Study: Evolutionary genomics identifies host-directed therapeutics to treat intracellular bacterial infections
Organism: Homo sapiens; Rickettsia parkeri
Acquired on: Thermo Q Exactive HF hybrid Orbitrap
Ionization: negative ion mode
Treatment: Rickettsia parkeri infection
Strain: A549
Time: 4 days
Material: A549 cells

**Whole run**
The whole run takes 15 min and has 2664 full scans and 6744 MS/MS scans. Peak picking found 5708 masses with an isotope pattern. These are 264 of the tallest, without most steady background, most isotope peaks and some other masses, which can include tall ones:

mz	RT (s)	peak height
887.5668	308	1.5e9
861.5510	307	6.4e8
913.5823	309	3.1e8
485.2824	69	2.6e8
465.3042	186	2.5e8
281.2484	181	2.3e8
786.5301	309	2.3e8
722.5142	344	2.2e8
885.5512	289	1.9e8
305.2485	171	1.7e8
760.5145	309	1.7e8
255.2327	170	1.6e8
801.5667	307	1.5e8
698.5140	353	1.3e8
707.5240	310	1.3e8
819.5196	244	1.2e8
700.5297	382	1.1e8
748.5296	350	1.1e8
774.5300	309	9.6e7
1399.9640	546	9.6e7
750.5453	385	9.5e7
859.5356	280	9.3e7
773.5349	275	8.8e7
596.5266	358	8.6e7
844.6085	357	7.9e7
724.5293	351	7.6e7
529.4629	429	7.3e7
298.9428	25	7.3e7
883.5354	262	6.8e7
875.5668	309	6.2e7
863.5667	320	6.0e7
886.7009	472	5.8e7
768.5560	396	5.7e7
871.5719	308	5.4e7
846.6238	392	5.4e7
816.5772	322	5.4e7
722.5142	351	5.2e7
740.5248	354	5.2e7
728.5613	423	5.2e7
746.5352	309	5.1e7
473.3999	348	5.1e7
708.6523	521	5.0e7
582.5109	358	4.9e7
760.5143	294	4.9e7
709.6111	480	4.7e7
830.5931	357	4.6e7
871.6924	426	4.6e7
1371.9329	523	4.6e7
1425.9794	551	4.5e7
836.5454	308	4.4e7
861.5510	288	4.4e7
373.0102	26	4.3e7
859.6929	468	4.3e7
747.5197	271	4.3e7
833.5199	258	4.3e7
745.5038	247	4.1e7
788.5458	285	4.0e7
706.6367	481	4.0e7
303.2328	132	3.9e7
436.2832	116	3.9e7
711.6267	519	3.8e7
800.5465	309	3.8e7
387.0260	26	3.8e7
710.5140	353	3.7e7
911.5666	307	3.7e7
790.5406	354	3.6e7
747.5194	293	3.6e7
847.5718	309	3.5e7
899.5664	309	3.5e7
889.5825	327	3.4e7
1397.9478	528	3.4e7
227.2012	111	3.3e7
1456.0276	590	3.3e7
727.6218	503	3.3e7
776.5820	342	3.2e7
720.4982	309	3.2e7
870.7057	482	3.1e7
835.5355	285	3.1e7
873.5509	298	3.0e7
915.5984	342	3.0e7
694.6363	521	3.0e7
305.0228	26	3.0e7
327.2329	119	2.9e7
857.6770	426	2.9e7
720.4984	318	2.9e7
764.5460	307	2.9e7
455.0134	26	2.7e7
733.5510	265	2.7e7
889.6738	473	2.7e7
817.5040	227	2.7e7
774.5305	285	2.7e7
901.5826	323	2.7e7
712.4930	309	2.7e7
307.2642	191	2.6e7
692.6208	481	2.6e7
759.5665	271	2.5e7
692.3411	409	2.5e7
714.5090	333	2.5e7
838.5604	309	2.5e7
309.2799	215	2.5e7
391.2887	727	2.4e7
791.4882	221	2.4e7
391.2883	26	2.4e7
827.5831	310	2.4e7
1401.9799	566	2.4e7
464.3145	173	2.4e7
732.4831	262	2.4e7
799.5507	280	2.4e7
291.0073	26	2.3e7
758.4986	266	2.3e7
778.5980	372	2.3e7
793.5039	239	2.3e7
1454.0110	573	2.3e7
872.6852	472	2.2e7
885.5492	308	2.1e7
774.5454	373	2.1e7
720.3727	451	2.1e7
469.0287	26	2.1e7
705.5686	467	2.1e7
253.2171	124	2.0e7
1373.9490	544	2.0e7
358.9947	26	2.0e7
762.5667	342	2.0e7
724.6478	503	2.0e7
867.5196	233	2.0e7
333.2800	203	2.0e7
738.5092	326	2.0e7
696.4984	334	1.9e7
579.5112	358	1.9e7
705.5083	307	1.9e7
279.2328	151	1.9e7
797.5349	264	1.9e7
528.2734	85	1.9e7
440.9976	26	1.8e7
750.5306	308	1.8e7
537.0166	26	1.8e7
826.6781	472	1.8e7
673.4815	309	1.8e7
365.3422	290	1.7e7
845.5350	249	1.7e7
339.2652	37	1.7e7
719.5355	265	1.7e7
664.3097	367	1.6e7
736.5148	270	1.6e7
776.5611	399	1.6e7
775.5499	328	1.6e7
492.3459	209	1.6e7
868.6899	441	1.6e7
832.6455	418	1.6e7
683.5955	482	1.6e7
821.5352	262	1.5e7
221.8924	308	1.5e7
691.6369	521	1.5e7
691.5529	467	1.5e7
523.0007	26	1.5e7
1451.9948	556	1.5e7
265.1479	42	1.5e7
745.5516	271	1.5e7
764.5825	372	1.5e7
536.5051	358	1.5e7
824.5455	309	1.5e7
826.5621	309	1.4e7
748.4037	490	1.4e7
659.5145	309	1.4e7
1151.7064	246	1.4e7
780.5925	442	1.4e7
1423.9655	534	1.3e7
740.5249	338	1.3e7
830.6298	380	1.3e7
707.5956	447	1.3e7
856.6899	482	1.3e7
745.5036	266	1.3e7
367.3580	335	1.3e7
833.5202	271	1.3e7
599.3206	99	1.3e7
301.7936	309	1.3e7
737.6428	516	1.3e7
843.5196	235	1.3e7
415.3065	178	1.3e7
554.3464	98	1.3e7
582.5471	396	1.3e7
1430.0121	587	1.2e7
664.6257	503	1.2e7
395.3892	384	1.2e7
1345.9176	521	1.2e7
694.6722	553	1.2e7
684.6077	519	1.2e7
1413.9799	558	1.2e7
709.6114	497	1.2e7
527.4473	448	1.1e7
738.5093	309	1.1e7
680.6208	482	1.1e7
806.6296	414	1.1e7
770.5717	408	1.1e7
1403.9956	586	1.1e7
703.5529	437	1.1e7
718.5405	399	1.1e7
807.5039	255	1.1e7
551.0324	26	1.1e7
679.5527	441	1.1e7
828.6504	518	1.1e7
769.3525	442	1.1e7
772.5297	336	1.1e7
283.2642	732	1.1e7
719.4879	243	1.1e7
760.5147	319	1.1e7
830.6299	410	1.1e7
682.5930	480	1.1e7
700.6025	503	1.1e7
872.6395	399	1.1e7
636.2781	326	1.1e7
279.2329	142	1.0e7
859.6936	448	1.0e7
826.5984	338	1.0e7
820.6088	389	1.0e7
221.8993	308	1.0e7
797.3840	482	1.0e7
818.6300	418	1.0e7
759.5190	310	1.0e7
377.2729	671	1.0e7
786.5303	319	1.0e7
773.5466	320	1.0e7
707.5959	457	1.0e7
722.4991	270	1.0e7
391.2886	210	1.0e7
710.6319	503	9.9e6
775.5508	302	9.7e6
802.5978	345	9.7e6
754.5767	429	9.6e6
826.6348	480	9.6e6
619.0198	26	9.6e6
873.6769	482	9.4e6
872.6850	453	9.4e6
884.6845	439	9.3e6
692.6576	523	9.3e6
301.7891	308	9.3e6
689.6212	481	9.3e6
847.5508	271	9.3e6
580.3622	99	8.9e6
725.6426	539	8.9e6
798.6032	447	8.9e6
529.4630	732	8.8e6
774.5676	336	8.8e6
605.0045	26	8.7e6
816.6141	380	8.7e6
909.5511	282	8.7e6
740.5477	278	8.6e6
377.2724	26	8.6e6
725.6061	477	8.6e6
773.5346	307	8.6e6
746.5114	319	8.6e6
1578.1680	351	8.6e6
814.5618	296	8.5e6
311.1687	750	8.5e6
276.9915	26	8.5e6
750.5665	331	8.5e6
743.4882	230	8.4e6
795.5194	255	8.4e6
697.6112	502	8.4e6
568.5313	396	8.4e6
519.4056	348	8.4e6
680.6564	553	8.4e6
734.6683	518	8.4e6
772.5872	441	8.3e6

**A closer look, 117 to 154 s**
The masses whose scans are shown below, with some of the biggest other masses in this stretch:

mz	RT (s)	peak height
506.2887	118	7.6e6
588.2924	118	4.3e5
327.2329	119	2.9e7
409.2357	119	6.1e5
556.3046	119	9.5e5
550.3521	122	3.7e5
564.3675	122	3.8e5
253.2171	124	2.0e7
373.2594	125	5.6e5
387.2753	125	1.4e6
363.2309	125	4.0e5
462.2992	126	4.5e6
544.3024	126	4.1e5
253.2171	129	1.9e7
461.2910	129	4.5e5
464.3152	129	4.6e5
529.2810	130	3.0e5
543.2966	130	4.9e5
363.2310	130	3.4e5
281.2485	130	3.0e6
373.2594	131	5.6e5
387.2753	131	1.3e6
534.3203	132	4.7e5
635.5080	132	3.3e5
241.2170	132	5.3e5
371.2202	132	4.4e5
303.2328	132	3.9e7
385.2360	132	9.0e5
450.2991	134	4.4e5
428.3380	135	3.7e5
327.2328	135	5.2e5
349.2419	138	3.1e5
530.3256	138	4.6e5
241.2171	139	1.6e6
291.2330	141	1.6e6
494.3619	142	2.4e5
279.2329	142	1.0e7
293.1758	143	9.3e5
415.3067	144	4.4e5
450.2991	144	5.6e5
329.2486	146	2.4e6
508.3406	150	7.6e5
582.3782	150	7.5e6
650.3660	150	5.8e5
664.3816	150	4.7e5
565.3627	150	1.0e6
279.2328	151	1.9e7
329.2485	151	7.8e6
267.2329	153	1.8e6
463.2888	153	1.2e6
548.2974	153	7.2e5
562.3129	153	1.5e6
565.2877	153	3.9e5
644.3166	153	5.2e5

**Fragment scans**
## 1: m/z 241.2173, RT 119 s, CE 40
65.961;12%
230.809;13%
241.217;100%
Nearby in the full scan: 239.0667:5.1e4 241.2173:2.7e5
Ion formula probably C15H29O2-. A better scan would help confirm this.

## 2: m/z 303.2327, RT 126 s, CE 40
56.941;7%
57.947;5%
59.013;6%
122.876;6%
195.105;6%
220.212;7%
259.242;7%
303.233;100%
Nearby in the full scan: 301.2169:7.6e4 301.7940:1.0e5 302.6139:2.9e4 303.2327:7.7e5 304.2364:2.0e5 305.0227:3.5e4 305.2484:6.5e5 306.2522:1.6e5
Ion formula C20H31O2-; adduct and structure open. A better scan would help confirm this.

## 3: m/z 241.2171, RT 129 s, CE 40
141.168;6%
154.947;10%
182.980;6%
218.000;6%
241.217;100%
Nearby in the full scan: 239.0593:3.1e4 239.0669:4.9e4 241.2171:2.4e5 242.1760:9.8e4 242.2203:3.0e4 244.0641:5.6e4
Ion formula probably C15H29O2-. A better scan would help confirm this.

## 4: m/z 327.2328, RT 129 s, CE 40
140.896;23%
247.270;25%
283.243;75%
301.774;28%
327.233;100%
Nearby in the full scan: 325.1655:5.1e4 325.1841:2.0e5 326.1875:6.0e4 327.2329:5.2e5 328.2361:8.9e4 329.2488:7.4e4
Ion formula probably C22H31O2-.

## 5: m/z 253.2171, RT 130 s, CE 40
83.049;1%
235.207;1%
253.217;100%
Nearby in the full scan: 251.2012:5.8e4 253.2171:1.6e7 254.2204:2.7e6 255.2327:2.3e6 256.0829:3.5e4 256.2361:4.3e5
Ion formula C16H29O2-; adduct and structure open. Confidence 0.93.
Annotated peaks: 235.207 C16H27O-; 253.217 precursor

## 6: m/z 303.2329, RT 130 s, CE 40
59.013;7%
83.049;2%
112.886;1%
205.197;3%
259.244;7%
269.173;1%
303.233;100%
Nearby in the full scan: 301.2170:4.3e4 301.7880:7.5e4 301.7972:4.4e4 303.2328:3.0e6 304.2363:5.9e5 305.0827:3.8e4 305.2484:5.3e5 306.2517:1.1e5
Ion formula probably C20H31O2-. A better scan would help confirm this.

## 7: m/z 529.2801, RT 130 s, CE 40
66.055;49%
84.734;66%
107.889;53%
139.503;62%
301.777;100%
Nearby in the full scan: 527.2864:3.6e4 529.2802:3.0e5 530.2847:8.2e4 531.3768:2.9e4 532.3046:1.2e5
Ion formula probably C30H41O8-. A better scan would help confirm this. Some main peaks are unassigned, so the spectrum may be mixed.

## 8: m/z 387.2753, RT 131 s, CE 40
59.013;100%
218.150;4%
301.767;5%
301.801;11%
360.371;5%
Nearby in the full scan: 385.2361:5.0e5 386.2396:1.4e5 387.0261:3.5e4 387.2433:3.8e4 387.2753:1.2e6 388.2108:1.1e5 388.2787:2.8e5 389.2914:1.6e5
Ion formula probably C21H39O6-. A better scan would help confirm this.

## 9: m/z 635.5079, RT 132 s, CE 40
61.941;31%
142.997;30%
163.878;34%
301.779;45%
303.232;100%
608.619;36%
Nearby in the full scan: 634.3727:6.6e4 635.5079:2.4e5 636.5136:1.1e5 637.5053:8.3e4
Reads as inorganic or metal-containing ion. Confidence 0.65.

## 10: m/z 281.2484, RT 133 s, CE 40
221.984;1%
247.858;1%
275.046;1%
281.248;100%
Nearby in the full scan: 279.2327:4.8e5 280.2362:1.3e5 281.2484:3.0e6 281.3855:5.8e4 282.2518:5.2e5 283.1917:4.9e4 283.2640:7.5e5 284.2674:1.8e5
Ion formula probably C18H33O2-. A better scan would help confirm this.

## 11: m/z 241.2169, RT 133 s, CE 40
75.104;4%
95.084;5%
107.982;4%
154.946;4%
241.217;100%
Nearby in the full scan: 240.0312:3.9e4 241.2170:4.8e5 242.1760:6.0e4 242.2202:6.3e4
Ion formula probably C15H29O2-. A better scan would help confirm this.

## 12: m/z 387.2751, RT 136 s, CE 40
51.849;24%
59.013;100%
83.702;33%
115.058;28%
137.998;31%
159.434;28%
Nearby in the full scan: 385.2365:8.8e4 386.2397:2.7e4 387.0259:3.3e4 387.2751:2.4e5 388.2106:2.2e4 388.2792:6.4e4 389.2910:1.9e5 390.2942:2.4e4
Ion formula probably C21H39O6-. A better scan would help confirm this. Some main peaks are unassigned, so the spectrum may be mixed.

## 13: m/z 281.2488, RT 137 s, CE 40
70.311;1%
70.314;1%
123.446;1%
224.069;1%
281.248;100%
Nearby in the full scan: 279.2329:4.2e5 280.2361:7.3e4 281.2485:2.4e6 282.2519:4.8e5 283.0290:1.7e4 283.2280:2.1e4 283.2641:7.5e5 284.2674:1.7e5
Ion formula probably C18H33O2-. A better scan would help confirm this.

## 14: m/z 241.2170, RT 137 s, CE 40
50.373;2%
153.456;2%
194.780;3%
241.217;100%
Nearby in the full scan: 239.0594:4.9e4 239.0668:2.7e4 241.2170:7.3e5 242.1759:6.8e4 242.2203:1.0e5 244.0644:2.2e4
Ion formula probably C15H29O2-. A better scan would help confirm this.

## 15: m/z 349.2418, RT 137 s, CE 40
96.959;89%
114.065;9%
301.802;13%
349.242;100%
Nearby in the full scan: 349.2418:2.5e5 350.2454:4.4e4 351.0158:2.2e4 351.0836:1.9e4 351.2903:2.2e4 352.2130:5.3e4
Ion formula probably C18H37O4S-.

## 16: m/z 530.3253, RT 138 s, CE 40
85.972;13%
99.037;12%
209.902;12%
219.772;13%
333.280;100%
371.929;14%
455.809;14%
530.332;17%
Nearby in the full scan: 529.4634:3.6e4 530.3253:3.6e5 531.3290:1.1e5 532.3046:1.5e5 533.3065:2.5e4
A weak lead: LPE 22:3, C27H50NO7P, [M-H]-. Confidence 0.59.
Annotated peaks: 333.280 C22H37O2-

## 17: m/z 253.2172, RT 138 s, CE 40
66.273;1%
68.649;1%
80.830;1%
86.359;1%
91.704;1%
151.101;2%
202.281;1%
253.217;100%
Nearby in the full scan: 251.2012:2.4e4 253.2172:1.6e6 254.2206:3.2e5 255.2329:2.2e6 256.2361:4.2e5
Ion formula probably C16H29O2-. A better scan would help confirm this.

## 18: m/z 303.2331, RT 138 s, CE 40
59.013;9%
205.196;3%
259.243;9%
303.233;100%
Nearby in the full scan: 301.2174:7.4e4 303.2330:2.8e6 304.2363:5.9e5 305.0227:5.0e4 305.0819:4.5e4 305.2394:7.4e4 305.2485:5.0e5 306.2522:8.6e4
Likely formula C20H32O2 ([M-H]-, ion C20H31O2-). Confidence 0.97. Class: Fatty Acyls.
Annotated peaks: 205.196 C15H25-; 259.243 C19H31-; 303.233 precursor

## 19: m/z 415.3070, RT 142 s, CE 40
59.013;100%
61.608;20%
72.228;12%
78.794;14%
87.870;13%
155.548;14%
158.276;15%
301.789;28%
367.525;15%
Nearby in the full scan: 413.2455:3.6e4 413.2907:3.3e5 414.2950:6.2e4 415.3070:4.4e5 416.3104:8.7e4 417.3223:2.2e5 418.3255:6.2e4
Ion formula probably C23H43O6-. Some main peaks are unassigned, so the spectrum may be mixed.

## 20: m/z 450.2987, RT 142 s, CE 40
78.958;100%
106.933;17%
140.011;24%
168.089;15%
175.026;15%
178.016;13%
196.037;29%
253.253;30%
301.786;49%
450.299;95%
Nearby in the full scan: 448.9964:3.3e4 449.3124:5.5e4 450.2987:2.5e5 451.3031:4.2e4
Ion formula C22H45NO6P-; adduct and structure open. A better scan would help confirm this.

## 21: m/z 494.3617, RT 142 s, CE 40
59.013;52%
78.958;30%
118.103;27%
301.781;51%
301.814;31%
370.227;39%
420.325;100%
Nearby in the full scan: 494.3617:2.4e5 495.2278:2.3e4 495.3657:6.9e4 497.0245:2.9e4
Ion formula probably C25H53NO6P-. A better scan would help confirm this.

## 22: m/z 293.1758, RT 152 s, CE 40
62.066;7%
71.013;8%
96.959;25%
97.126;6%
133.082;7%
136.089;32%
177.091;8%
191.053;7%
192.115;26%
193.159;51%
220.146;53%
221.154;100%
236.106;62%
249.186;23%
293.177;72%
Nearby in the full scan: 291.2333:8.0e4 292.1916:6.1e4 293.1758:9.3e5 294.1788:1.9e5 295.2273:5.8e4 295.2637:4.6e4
Formula only (level 4): ion C17H25O4-; adduct uncertain.
Annotated peaks: 136.089 C9H12O-•; 177.091 C11H13O2-; 192.115 C12H16O2-•; 193.159 C13H21O-; 220.146 C14H20O2-•; 221.154 C14H21O2-; 236.106 C13H16O4-•; 249.186 C16H25O2-; 293.177 precursor

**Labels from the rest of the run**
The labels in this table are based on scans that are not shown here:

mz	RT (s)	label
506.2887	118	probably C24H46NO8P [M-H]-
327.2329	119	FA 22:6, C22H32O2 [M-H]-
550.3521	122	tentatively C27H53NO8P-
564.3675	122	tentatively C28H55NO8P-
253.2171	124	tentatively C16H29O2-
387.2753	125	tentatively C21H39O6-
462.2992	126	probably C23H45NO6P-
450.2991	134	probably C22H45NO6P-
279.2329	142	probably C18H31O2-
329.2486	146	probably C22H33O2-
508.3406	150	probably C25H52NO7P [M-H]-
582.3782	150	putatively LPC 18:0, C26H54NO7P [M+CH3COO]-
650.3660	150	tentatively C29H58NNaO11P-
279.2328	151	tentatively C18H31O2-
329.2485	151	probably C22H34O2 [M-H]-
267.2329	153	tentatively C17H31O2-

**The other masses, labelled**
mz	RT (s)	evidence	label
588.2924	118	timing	probably [M-H+CH3COONa]- of the molecule that gives 506.2887 (C24H46NO8P)
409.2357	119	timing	probably [M-H+CH3COONa]- of the molecule that gives 327.2329 (FA 22:6)
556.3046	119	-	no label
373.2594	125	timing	probably [M+HCOO]- of the molecule that gives 387.2753 (tentatively C19H36O4)
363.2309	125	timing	probably [M+Cl]- of the molecule that gives 387.2753 (tentatively C19H36O4)
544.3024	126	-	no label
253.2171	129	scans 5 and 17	C16H29O2-
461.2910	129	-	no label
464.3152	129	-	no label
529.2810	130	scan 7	tentatively C30H41O8- (the spectrum may be mixed)
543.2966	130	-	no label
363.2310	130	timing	probably [M+Cl]- of the molecule that gives 387.2753 (tentatively C19H36O4)
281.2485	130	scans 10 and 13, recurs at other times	tentatively C18H33O2- (perhaps background, or a peak's tail)
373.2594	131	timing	probably [M+HCOO]- of the molecule that gives 387.2753 (tentatively C19H36O4)
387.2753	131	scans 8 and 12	tentatively C21H39O6-, which with 373.2594 and 363.2310 fits [M+CH3COO]- of C19H36O4
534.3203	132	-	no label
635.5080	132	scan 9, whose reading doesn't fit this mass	no label
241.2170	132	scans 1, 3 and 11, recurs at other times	tentatively C15H29O2- (perhaps background, or a peak's tail)
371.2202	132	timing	probably [M-H+HCOONa]- of the molecule that gives 303.2328 (C20H32O2)
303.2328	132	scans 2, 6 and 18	probably C20H32O2 [M-H]-
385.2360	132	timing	probably [M-H+CH3COONa]- of the molecule that gives 303.2328 (C20H32O2)
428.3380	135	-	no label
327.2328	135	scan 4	tentatively C22H31O2-
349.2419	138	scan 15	tentatively C18H37O4S-
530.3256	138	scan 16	tentatively LPE 22:3, C27H50NO7P [M-H]-
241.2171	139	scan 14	tentatively C15H29O2-
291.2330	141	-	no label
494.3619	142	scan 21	tentatively C25H53NO6P-
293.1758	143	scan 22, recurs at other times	C17H25O4- (perhaps background, or a peak's tail)
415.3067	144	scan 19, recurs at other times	tentatively C23H43O6- (the spectrum may be mixed) (perhaps background, or a peak's tail)
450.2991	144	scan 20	probably C22H45NO6P-
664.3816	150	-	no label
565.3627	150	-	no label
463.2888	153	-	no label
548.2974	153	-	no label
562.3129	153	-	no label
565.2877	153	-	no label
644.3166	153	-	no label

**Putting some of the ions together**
- At 118 s, 2 masses probably come from one molecule, C24H46NO8P: 506.2887 [M-H]- and 588.2924 [M-H+CH3COONa]-.
- At 119 s, 2 masses probably come from one molecule, FA 22:6 (C22H32O2): 327.2329 [M-H]- and 409.2357 [M-H+CH3COONa]-.
- At 125 s, 3 masses probably come from one molecule, C19H36O4: 387.2753 [M+CH3COO]-, 373.2594 [M+HCOO]- and 363.2309 [M+Cl]-.
- At 131 s, 3 masses probably come from one molecule, C19H36O4: 387.2753 [M+CH3COO]-, 373.2594 [M+HCOO]- and 363.2310 [M+Cl]-.
- At 132 s, 3 masses probably come from one molecule, C20H32O2: 303.2328 [M-H]-, 371.2202 [M-H+HCOONa]- and 385.2360 [M-H+CH3COONa]-.